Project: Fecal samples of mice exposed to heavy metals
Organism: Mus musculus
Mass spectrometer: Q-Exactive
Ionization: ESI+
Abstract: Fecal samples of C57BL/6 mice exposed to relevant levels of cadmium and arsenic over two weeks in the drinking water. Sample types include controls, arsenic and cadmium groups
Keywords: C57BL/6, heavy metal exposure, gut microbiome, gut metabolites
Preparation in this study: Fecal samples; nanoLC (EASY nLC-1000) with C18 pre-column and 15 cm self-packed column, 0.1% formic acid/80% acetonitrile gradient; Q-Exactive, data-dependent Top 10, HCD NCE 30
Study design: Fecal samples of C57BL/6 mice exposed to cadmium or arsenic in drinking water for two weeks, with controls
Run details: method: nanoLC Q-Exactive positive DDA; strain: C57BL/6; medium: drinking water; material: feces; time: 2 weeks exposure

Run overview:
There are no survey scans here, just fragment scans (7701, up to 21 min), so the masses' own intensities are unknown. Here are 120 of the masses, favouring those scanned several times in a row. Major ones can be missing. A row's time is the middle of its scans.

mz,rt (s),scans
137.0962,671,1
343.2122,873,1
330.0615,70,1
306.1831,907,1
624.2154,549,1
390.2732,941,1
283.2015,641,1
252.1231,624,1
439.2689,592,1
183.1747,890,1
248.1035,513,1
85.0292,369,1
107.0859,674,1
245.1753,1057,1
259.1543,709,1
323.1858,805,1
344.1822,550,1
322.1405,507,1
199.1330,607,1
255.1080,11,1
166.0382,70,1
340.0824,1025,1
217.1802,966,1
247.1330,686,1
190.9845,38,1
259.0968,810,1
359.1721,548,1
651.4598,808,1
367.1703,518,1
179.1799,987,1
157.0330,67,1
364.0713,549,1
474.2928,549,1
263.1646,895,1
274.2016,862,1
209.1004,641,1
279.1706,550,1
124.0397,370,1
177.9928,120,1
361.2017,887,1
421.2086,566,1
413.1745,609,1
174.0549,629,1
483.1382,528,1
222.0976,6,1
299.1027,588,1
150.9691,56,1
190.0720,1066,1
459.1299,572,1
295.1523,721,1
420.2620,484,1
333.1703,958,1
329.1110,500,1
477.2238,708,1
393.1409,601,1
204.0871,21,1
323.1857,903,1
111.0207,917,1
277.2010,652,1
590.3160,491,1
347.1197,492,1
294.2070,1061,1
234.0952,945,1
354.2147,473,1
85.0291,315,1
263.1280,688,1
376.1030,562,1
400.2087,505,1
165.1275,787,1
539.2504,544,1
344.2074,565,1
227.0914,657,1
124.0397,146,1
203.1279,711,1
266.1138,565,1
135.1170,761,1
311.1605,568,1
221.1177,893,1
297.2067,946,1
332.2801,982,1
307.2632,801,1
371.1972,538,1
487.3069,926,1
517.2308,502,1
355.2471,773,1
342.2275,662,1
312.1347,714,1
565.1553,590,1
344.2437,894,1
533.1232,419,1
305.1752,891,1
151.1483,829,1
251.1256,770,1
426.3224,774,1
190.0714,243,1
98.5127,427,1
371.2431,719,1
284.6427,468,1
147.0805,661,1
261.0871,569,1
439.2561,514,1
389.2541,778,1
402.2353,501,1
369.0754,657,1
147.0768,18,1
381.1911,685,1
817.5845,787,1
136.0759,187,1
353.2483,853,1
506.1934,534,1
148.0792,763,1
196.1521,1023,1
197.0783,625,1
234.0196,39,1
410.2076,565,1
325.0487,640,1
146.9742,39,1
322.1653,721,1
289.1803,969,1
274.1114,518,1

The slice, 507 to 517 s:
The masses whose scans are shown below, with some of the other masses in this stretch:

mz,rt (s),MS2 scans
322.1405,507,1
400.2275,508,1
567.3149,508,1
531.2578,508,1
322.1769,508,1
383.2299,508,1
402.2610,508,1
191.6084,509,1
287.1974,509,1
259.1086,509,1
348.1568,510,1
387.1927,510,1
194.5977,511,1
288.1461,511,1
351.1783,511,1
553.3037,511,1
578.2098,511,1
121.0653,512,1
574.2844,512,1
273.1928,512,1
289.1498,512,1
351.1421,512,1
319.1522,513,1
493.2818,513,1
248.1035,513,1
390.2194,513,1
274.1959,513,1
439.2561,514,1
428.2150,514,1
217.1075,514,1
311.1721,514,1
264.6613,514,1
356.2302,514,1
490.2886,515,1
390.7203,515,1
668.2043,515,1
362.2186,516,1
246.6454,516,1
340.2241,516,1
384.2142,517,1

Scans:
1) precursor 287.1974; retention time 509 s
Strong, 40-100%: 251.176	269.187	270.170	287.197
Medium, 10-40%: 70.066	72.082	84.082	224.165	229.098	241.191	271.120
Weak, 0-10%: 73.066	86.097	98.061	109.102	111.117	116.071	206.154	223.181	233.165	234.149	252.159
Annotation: Tentatively the lipid FA 10:2;O3 amide of putrescine (C14H26N2O4, [M+H]+). Confidence 0.74.
Fragment ions: m/z 70.066 C4H8N+ | m/z 72.082 C4H10N+ | m/z 73.066 C4H9O+ | m/z 84.082 C5H10N+ | m/z 86.097 C5H12N+ | m/z 98.061 C5H8NO+ | m/z 109.102 C8H13+ | m/z 111.117 C8H15+ | m/z 116.071 C5H10NO2+ | m/z 206.154 C13H20NO+ | m/z 223.181 C13H23N2O+ | m/z 224.165 C13H22NO2+ | m/z 233.165 C14H21N2O+ | m/z 234.149 C14H20NO2+ | m/z 241.191 C13H25N2O2+ | m/z 251.176 C14H23N2O2+ | m/z 269.187 C14H25N2O3+ | m/z 270.170 C14H24NO4+ | m/z 287.197 C14H27N2O4+ precursor

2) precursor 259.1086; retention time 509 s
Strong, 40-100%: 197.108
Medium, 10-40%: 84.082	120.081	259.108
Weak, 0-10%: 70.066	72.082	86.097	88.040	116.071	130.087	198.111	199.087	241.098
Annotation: Ion formula probably C14H15N2O3+. Confidence 0.83.
Fragment ions: m/z 70.066 C4H8N+ | m/z 84.082 C5H10N+ | m/z 116.071 C5H10NO2+ | m/z 120.081 C8H10N+ | m/z 197.108 C13H13N2+ | m/z 199.087 C12H11N2O+ | m/z 259.108 C14H15N2O3+ precursor

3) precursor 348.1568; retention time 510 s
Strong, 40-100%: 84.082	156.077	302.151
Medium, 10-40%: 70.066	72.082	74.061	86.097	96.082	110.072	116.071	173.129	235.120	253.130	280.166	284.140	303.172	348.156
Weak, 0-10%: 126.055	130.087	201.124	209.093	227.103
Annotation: Candidate ion formulas, none certain: C17H22N3O5+ 0.68. The first would be C17H21N3O5 as [M+H]+. Assuming C17H22N3O5+: assigned ions: 302.151 C16H20N3O3+, 284.140 C16H18N3O2+, 227.103 C10H15N2O4+, 209.093 C10H13N2O3+, 201.124 C9H17N2O3+, 173.129 C8H17N2O2+, 156.077 C6H10N3O2+, 130.087 C6H12NO2+, 126.055 C6H8NO2+, 116.071 C5H10NO2+, 110.072 C5H8N3+, 96.082 C6H10N+, 86.097 C5H12N+, 84.082 C5H10N+, 74.061 C3H8NO+, 72.082 C4H10N+, 70.066 C4H8N+. Mass differences fit CH2O2 + H2O to 284.140.

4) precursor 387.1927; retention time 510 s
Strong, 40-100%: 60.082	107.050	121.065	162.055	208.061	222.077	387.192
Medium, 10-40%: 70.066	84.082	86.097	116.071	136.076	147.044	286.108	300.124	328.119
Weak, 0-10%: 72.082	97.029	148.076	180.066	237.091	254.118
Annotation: Likely formula C21H27N2O5 ([M]+, ion C21H27N2O5+). Confidence 0.93. Class: Carboxylic acids and derivatives.
Ranked candidates for C21H27N2O5 [M]+: C[N+](C)(C)C(Cc1ccc(O)cc1)C(=O)NC(Cc1ccc(O)cc1)C(=O)O (in silico): 22% | not listed: 78%
Fragment ions: m/z 60.082 C3H10N+ | m/z 70.066 C4H8N+ | m/z 72.082 C4H10N+ | m/z 84.082 C5H10N+ | m/z 86.097 C5H12N+ | m/z 97.029 C5H5O2+ | m/z 107.050 C7H7O+ | m/z 116.071 C5H10NO2+ | m/z 121.065 C8H9O+ | m/z 136.076 C8H10NO+ | m/z 147.044 C9H7O2+ | m/z 148.076 C9H10NO+ | m/z 162.055 C9H8NO2+ | m/z 180.066 C9H10NO3+ | m/z 208.061 C10H10NO4+ | m/z 222.077 C11H12NO4+ | m/z 237.091 C16H13O2+ | m/z 254.118 C16H16NO2+ | m/z 286.108 C16H16NO4+ | m/z 300.124 C17H18NO4+ | m/z 328.119 C18H18NO5+ | m/z 387.192 C21H27N2O5+ precursor

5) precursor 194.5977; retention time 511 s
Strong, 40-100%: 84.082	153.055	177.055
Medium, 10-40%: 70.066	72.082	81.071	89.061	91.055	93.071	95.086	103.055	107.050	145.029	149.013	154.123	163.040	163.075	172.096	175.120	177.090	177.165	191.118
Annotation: Not annotated.

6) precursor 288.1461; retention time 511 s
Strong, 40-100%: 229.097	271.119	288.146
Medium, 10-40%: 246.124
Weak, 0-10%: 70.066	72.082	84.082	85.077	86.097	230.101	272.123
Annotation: Formula C14H17N5O2 ([M+H]+), rings plus double bonds: 9. No structure assigned.
Fragment ions: m/z 72.082 C4H10N+ | m/z 86.097 C5H12N+ | m/z 229.097 C13H13N2O2+ | m/z 246.124 C13H16N3O2+ | m/z 271.119 C14H15N4O2+ | m/z 288.146 C14H18N5O2+ precursor

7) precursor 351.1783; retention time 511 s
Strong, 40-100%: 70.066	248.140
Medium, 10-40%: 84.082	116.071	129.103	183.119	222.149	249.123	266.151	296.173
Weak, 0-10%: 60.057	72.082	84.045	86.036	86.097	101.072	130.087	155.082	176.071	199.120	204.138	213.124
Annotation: Small ions: 116.071 C5H10NO2+, 84.082 C5H10N+, 70.066 C4H8N+. Possible markers: 70.066 (proline immonium).

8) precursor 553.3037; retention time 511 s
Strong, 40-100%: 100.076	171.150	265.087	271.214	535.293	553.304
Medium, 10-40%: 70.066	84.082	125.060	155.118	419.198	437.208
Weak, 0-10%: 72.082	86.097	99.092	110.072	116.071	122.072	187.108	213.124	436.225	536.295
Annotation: Candidate ion formulas, none certain: C30H41N4O6+ 0.30. Mass differences fit H2O to 535.293. Small ions: 122.072 C6H8N3+, 116.071 C5H10NO2+, 110.072 C5H8N3+, 100.076 C5H10NO+, 99.092 C5H11N2+, 86.097 C5H12N+, 84.082 C5H10N+, 72.082 C4H10N+, 70.066 C4H8N+. Possible markers: 70.066 (proline immonium).

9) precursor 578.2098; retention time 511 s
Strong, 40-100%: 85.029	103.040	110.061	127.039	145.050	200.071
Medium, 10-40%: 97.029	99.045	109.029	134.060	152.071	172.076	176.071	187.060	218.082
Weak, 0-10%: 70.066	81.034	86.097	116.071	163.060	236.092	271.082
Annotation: Likely formula C24H35NO15 ([M+H]+, ion C24H36NO15+). Confidence 0.90. Class: Saccharolipids.
Fragment ions: m/z 70.066 C4H8N+ | m/z 81.034 C5H5O+ | m/z 85.029 C4H5O2+ | m/z 86.097 C5H12N+ | m/z 97.029 C5H5O2+ | m/z 99.045 C5H7O2+ | m/z 103.040 C4H7O3+ | m/z 109.029 C6H5O2+ | m/z 110.061 C6H8NO+ | m/z 116.071 C5H10NO2+ | m/z 127.039 C6H7O3+ | m/z 134.060 C8H8NO+ | m/z 145.050 C6H9O4+ | m/z 152.071 C8H10NO2+ | m/z 163.060 C6H11O5+ | m/z 172.076 C11H10NO+ | m/z 176.071 C10H10NO2+ | m/z 187.060 C8H11O5+ | m/z 200.071 C12H10NO2+ | m/z 218.082 C12H12NO3+ | m/z 236.092 C12H14NO4+ | m/z 271.082 C12H15O7+

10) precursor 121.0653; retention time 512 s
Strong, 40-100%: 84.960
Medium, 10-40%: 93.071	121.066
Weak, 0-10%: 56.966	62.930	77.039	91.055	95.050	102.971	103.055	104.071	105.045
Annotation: The ion is C8H9O+. This scan alone may not settle the call. Much of the strong signal is not assigned to this ion.

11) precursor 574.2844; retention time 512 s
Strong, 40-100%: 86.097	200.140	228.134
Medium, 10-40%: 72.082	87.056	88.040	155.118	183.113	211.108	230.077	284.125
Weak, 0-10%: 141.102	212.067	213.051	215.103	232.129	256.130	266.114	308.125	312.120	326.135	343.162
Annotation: Likely formula C23H39N7O10 ([M+H]+, ion C23H40N7O10+). Confidence 0.94. Class: Carboxylic acids and derivatives.
Fragment ions: m/z 72.082 C4H10N+ | m/z 86.097 C5H12N+ | m/z 87.056 C3H7N2O+ | m/z 88.040 C3H6NO2+ | m/z 141.102 C7H13N2O+ | m/z 155.118 C8H15N2O+ | m/z 183.113 C9H15N2O2+ | m/z 200.140 C9H18N3O2+ | m/z 211.108 C10H15N2O3+ | m/z 212.067 C8H10N3O4+ | m/z 213.051 C8H9N2O5+ | m/z 215.103 C9H15N2O4+ | m/z 228.134 C10H18N3O3+ | m/z 230.077 C8H12N3O5+ | m/z 232.129 C9H18N3O4+ | m/z 256.130 C11H18N3O4+ | m/z 266.114 C12H16N3O4+ | m/z 284.125 C12H18N3O5+ | m/z 308.125 C14H18N3O5+ | m/z 312.120 C13H18N3O6+ | m/z 326.135 C14H20N3O6+

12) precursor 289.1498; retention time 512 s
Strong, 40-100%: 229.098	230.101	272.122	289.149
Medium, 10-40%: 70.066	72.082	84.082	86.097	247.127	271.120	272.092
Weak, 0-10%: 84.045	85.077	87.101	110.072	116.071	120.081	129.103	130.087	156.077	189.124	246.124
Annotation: Small ions: 116.071 C5H10NO2+, 86.097 C5H12N+, 84.082 C5H10N+, 72.082 C4H10N+, 70.066 C4H8N+. Possible markers: 84.082 (lysine or pipecolate immonium).

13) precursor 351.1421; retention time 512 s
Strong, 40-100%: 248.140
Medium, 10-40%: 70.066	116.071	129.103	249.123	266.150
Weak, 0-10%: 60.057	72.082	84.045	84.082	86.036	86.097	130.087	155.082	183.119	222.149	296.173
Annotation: Small ions: 116.071 C5H10NO2+, 84.082 C5H10N+, 70.066 C4H8N+. Possible markers: 70.066 (proline immonium).

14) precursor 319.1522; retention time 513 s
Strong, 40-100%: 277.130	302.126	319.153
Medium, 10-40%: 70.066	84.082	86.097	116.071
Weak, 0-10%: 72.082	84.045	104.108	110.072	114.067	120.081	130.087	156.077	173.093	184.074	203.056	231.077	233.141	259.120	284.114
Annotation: Ion formula probably C14H19N6O3+. This scan alone may not settle the call. Confidence 0.74.
Fragment ions: m/z 70.066 C4H8N+ | m/z 72.082 C4H10N+ | m/z 84.082 C5H10N+ | m/z 86.097 C5H12N+ | m/z 104.108 C5H14NO+ | m/z 110.072 C5H8N3+ | m/z 116.071 C5H10NO2+ | m/z 120.081 C8H10N+ | m/z 130.087 C6H12NO2+ | m/z 156.077 C6H10N3O2+ | m/z 231.077 C12H11N2O3+ | m/z 259.120 C13H15N4O2+ | m/z 277.130 C13H17N4O3+ | m/z 302.126 C14H16N5O3+ | m/z 319.153 C14H19N6O3+ precursor

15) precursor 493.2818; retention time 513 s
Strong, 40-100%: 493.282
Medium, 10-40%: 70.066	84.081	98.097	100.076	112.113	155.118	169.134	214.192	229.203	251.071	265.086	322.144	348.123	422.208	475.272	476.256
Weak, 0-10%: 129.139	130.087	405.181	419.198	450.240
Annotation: [M+H]+ of C28H36N4O4; a weak lead is O=C1C2c3cc(ccc3OC2c2ccc(O)cc2)C2CC(O)=NCCCN1CCCCNCCCN2 or something close to it. Confidence 0.51.
Ranked candidates for C28H36N4O4 [M+H]+: O=C1C2c3cc(ccc3OC2c2ccc(O)cc2)C2CC(O)=NCCCN1CCCCNCCCN2: 33% | O=C1CC2NCCCNCCCCN(CCCN1)C(=O)C=Cc1ccc(O)c(c1)Oc1ccc2cc1: 13% | O=C1CC2NCCCNCCCCN(CCCN1)C(=O)C1c3c(cccc32)OC1c1ccc(O)cc1: 5% | not listed: 49%
Fragment ions: m/z 70.066 C4H8N+ | m/z 84.081 C5H10N+ | m/z 98.097 C6H12N+ | m/z 100.076 C5H10NO+ | m/z 112.113 C7H14N+ | m/z 129.139 C7H17N2+ | m/z 130.087 C6H12NO2+ | m/z 155.118 C8H15N2O+ | m/z 169.134 C9H17N2O+ | m/z 214.192 C11H24N3O+ | m/z 229.203 C11H25N4O+ | m/z 251.071 C16H11O3+ | m/z 265.086 C17H13O3+ | m/z 322.144 C20H20NO3+ | m/z 405.181 C24H25N2O4+ | m/z 419.198 C25H27N2O4+ | m/z 422.208 C24H28N3O4+ | m/z 450.240 C26H32N3O4+ | m/z 475.272 C28H35N4O3+ | m/z 476.256 C28H34N3O4+ | m/z 493.282 C28H37N4O4+ precursor

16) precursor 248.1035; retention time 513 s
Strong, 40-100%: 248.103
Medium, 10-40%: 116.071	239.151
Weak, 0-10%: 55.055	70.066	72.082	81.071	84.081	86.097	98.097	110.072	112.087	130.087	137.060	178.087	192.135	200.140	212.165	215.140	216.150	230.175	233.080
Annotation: Likely formula C12H13N3O3 ([M+H]+, ion C12H14N3O3+). Confidence 0.92.
Fragment ions: m/z 55.055 C4H7+ | m/z 70.066 C4H8N+ | m/z 72.082 C4H10N+ | m/z 81.071 C6H9+ | m/z 84.081 C5H10N+ | m/z 110.072 C5H8N3+ | m/z 112.087 C5H10N3+ | m/z 116.071 C5H10NO2+ | m/z 137.060 C8H9O2+ | m/z 178.087 C10H12NO2+ | m/z 233.080 C11H11N3O3+• | m/z 248.103 C12H14N3O3+ precursor

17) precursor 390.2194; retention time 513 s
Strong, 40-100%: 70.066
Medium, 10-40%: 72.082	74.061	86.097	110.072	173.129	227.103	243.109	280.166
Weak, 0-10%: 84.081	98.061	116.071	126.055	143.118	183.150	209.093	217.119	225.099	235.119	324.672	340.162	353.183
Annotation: Small ions: 116.071 C5H10NO2+, 110.072 C5H8N3+, 98.061 C5H8NO+, 86.097 C5H12N+, 84.081 C5H10N+, 74.061 C3H8NO+, 72.082 C4H10N+, 70.066 C4H8N+. Possible markers: 110.072 (histidine immonium), 86.097 (leucine or isoleucine immonium), 70.066 (proline immonium).

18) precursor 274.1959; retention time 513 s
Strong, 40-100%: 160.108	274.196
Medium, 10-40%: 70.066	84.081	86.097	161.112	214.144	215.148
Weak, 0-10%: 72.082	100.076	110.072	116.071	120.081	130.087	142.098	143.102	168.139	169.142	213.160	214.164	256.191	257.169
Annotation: Likely formula C12H24N4O3 ([M+H]+, ion C12H25N4O3+). Confidence 0.88. Class: Carboxylic acids and derivatives. What was isolated is the M+1 isotope of that ion.

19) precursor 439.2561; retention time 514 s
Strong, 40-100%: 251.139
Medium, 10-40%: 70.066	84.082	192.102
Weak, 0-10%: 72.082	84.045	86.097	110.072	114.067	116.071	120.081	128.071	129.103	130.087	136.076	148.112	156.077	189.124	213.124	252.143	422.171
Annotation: Ion formula probably C21H35N4O6+. This ion alone may not settle the call. Confidence 0.51.
Fragment ions: m/z 70.066 C4H8N+ | m/z 72.082 C4H10N+ | m/z 84.082 C5H10N+ | m/z 86.097 C5H12N+ | m/z 110.072 C5H8N3+ | m/z 116.071 C5H10NO2+ | m/z 148.112 C10H14N+ | m/z 192.102 C11H14NO2+ | m/z 251.139 C13H19N2O3+

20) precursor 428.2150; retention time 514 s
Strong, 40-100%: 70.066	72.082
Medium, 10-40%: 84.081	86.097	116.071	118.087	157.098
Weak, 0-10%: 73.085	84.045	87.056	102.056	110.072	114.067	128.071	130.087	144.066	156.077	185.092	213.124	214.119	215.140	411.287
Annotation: Candidate ion formulas, none certain: C18H30N5O7+ 0.12. Small ions: 156.077 C6H10N3O2+, 118.087 C5H12NO2+, 116.071 C5H10NO2+, 114.067 C4H8N3O+, 87.056 C3H7N2O+, 86.097 C5H12N+, 84.081 C5H10N+, 84.045 C4H6NO+, 72.082 C4H10N+, 70.066 C4H8N+. Possible markers: 84.081 (lysine or pipecolate immonium), 70.066 (proline immonium).

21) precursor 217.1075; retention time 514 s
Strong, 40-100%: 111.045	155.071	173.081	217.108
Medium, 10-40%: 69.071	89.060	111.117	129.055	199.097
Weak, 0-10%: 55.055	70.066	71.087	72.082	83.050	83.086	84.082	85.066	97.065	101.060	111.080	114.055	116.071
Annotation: [M+H]+ of C10H16O5; best candidate, uncertain: Lactone G (AA-DEG), O=C1CCCCC(=O)OCCOCCO1. Confidence 0.65.
Ranked candidates: Lactone G (AA-DEG), O=C1CCCCC(=O)OCCOCCO1 as [M+H]+: 65% | bis(2-hydroxyethyl) hexanedioate, O=C(CCCCC(=O)OCCO)OCCO as [M+H-H2O]+: 7% | 6-[2-(2-hydroxyethoxy)ethoxy]-6-oxohexanoic acid, O=C(O)CCCCC(=O)OCCOCCO as [M+H-H2O]+: 6% | not listed: 22%
Fragment ions: m/z 55.055 C4H7+ | m/z 69.071 C5H9+ | m/z 83.050 C5H7O+ | m/z 89.060 C4H9O2+ | m/z 101.060 C5H9O2+ | m/z 111.045 C6H7O2+ | m/z 111.117 C8H15+ | m/z 129.055 C6H9O3+ | m/z 155.071 C8H11O3+ | m/z 173.081 C8H13O4+ | m/z 199.097 C10H15O4+ | m/z 217.108 C10H17O5+ precursor

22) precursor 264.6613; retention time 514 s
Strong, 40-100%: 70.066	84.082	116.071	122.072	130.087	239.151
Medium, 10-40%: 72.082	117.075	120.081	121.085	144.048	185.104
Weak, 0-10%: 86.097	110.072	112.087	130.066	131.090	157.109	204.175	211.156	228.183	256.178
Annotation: Unassigned.

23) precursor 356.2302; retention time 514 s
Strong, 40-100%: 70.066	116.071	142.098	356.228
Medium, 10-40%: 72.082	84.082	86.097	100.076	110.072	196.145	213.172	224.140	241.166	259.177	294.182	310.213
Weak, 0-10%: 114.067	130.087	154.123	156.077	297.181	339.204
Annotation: Candidate ion formulas, none certain: C16H30N5O4+ 0.89. The first would be C16H29N5O4 as [M+H]+. Assuming C16H30N5O4+: peaks explained: 339.204 C16H27N4O4+, 297.181 C15H25N2O4+, 294.182 C15H24N3O3+, 259.177 C11H23N4O3+, 241.166 C11H21N4O2+, 224.140 C11H18N3O2+, 213.172 C10H21N4O+, 196.145 C10H18N3O+, 156.077 C6H10N3O2+, 154.123 C9H16NO+, 142.098 C6H12N3O+, 130.087 C6H12NO2+, 116.071 C5H10NO2+, 114.067 C4H8N3O+, 110.072 C5H8N3+, 100.076 C5H10NO+, 86.097 C5H12N+, 84.082 C5H10N+, 72.082 C4H10N+, 70.066 C4H8N+.

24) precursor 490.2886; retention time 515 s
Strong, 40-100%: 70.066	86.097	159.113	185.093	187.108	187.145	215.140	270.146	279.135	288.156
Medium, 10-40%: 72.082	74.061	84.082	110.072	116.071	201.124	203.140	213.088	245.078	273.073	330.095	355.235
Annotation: Likely formula C21H39N5O8 ([M+H]+, ion C21H40N5O8+). This scan alone may not settle the call. Confidence 0.87.
Fragment ions: m/z 70.066 C4H8N+ | m/z 72.082 C4H10N+ | m/z 74.061 C3H8NO+ | m/z 84.082 C5H10N+ | m/z 86.097 C5H12N+ | m/z 110.072 C5H8N3+ | m/z 116.071 C5H10NO2+ | m/z 159.113 C7H15N2O2+ | m/z 185.093 C8H13N2O3+ | m/z 187.108 C8H15N2O3+ | m/z 187.145 C9H19N2O2+ | m/z 201.124 C9H17N2O3+ | m/z 203.140 C9H19N2O3+ | m/z 213.088 C9H13N2O4+ | m/z 215.140 C10H19N2O3+ | m/z 245.078 C9H13N2O6+ | m/z 270.146 C12H20N3O4+ | m/z 273.073 C10H13N2O7+ | m/z 288.156 C12H22N3O5+

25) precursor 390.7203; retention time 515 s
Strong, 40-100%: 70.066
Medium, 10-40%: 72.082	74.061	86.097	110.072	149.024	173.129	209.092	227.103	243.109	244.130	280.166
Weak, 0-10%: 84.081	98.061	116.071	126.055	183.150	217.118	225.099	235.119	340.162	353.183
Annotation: Small ions: 116.071 C5H10NO2+, 110.072 C5H8N3+, 98.061 C5H8NO+, 86.097 C5H12N+, 84.081 C5H10N+, 74.061 C3H8NO+, 72.082 C4H10N+, 70.066 C4H8N+. Possible markers: 110.072 (histidine immonium), 86.097 (leucine or isoleucine immonium), 70.066 (proline immonium).

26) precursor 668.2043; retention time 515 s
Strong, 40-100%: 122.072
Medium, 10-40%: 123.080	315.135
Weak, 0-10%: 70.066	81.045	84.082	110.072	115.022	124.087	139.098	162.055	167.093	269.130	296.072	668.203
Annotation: Small ions: 122.072 C6H8N3+, 81.045 C4H5N2+.

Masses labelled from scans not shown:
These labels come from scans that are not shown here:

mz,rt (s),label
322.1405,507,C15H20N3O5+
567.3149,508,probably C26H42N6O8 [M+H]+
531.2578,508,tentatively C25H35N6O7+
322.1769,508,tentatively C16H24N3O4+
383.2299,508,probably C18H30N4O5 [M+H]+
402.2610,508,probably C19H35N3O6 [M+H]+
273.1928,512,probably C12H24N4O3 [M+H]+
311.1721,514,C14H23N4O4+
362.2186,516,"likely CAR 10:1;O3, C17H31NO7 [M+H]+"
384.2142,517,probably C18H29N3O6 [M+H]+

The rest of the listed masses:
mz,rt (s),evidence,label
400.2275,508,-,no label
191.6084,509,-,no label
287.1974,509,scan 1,"tentatively FA 10:2;O3 amide of putrescine, C14H26N2O4 [M+H]+"
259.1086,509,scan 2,tentatively C14H15N2O3+
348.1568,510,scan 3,no label
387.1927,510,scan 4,probably C21H27N2O5 [M]+
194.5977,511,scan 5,no label
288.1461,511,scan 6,probably C14H17N5O2 [M+H]+
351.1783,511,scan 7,no label
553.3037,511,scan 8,no label
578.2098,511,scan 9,probably C24H35NO15 [M+H]+
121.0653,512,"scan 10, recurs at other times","probably C8H9O+ (the spectrum may be mixed) (perhaps background, or a peak's tail)"
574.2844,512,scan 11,probably C23H39N7O10 [M+H]+
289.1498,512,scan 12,no label
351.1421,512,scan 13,no label
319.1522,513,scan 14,tentatively C14H19N6O3+
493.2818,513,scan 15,"tentatively O=C1C2c3cc(ccc3OC2c2ccc(O)cc2)C2CC(O)=NCCCN1CCCCNCCCN2 or an isomer, C28H36N4O4 [M+H]+"
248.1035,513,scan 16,probably C12H13N3O3 [M+H]+
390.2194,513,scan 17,no label
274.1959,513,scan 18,perhaps an isotope peak of C12H25N4O3+
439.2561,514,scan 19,tentatively C21H35N4O6+
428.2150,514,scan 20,no label
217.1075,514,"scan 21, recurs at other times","tentatively Lactone G (AA-DEG), C10H16O5 [M+H]+, usually a lab contaminant (perhaps background, or a peak's tail)"
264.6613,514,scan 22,no label
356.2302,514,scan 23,no label
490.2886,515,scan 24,probably C21H39N5O8 [M+H]+
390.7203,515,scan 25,no label
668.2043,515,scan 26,no label
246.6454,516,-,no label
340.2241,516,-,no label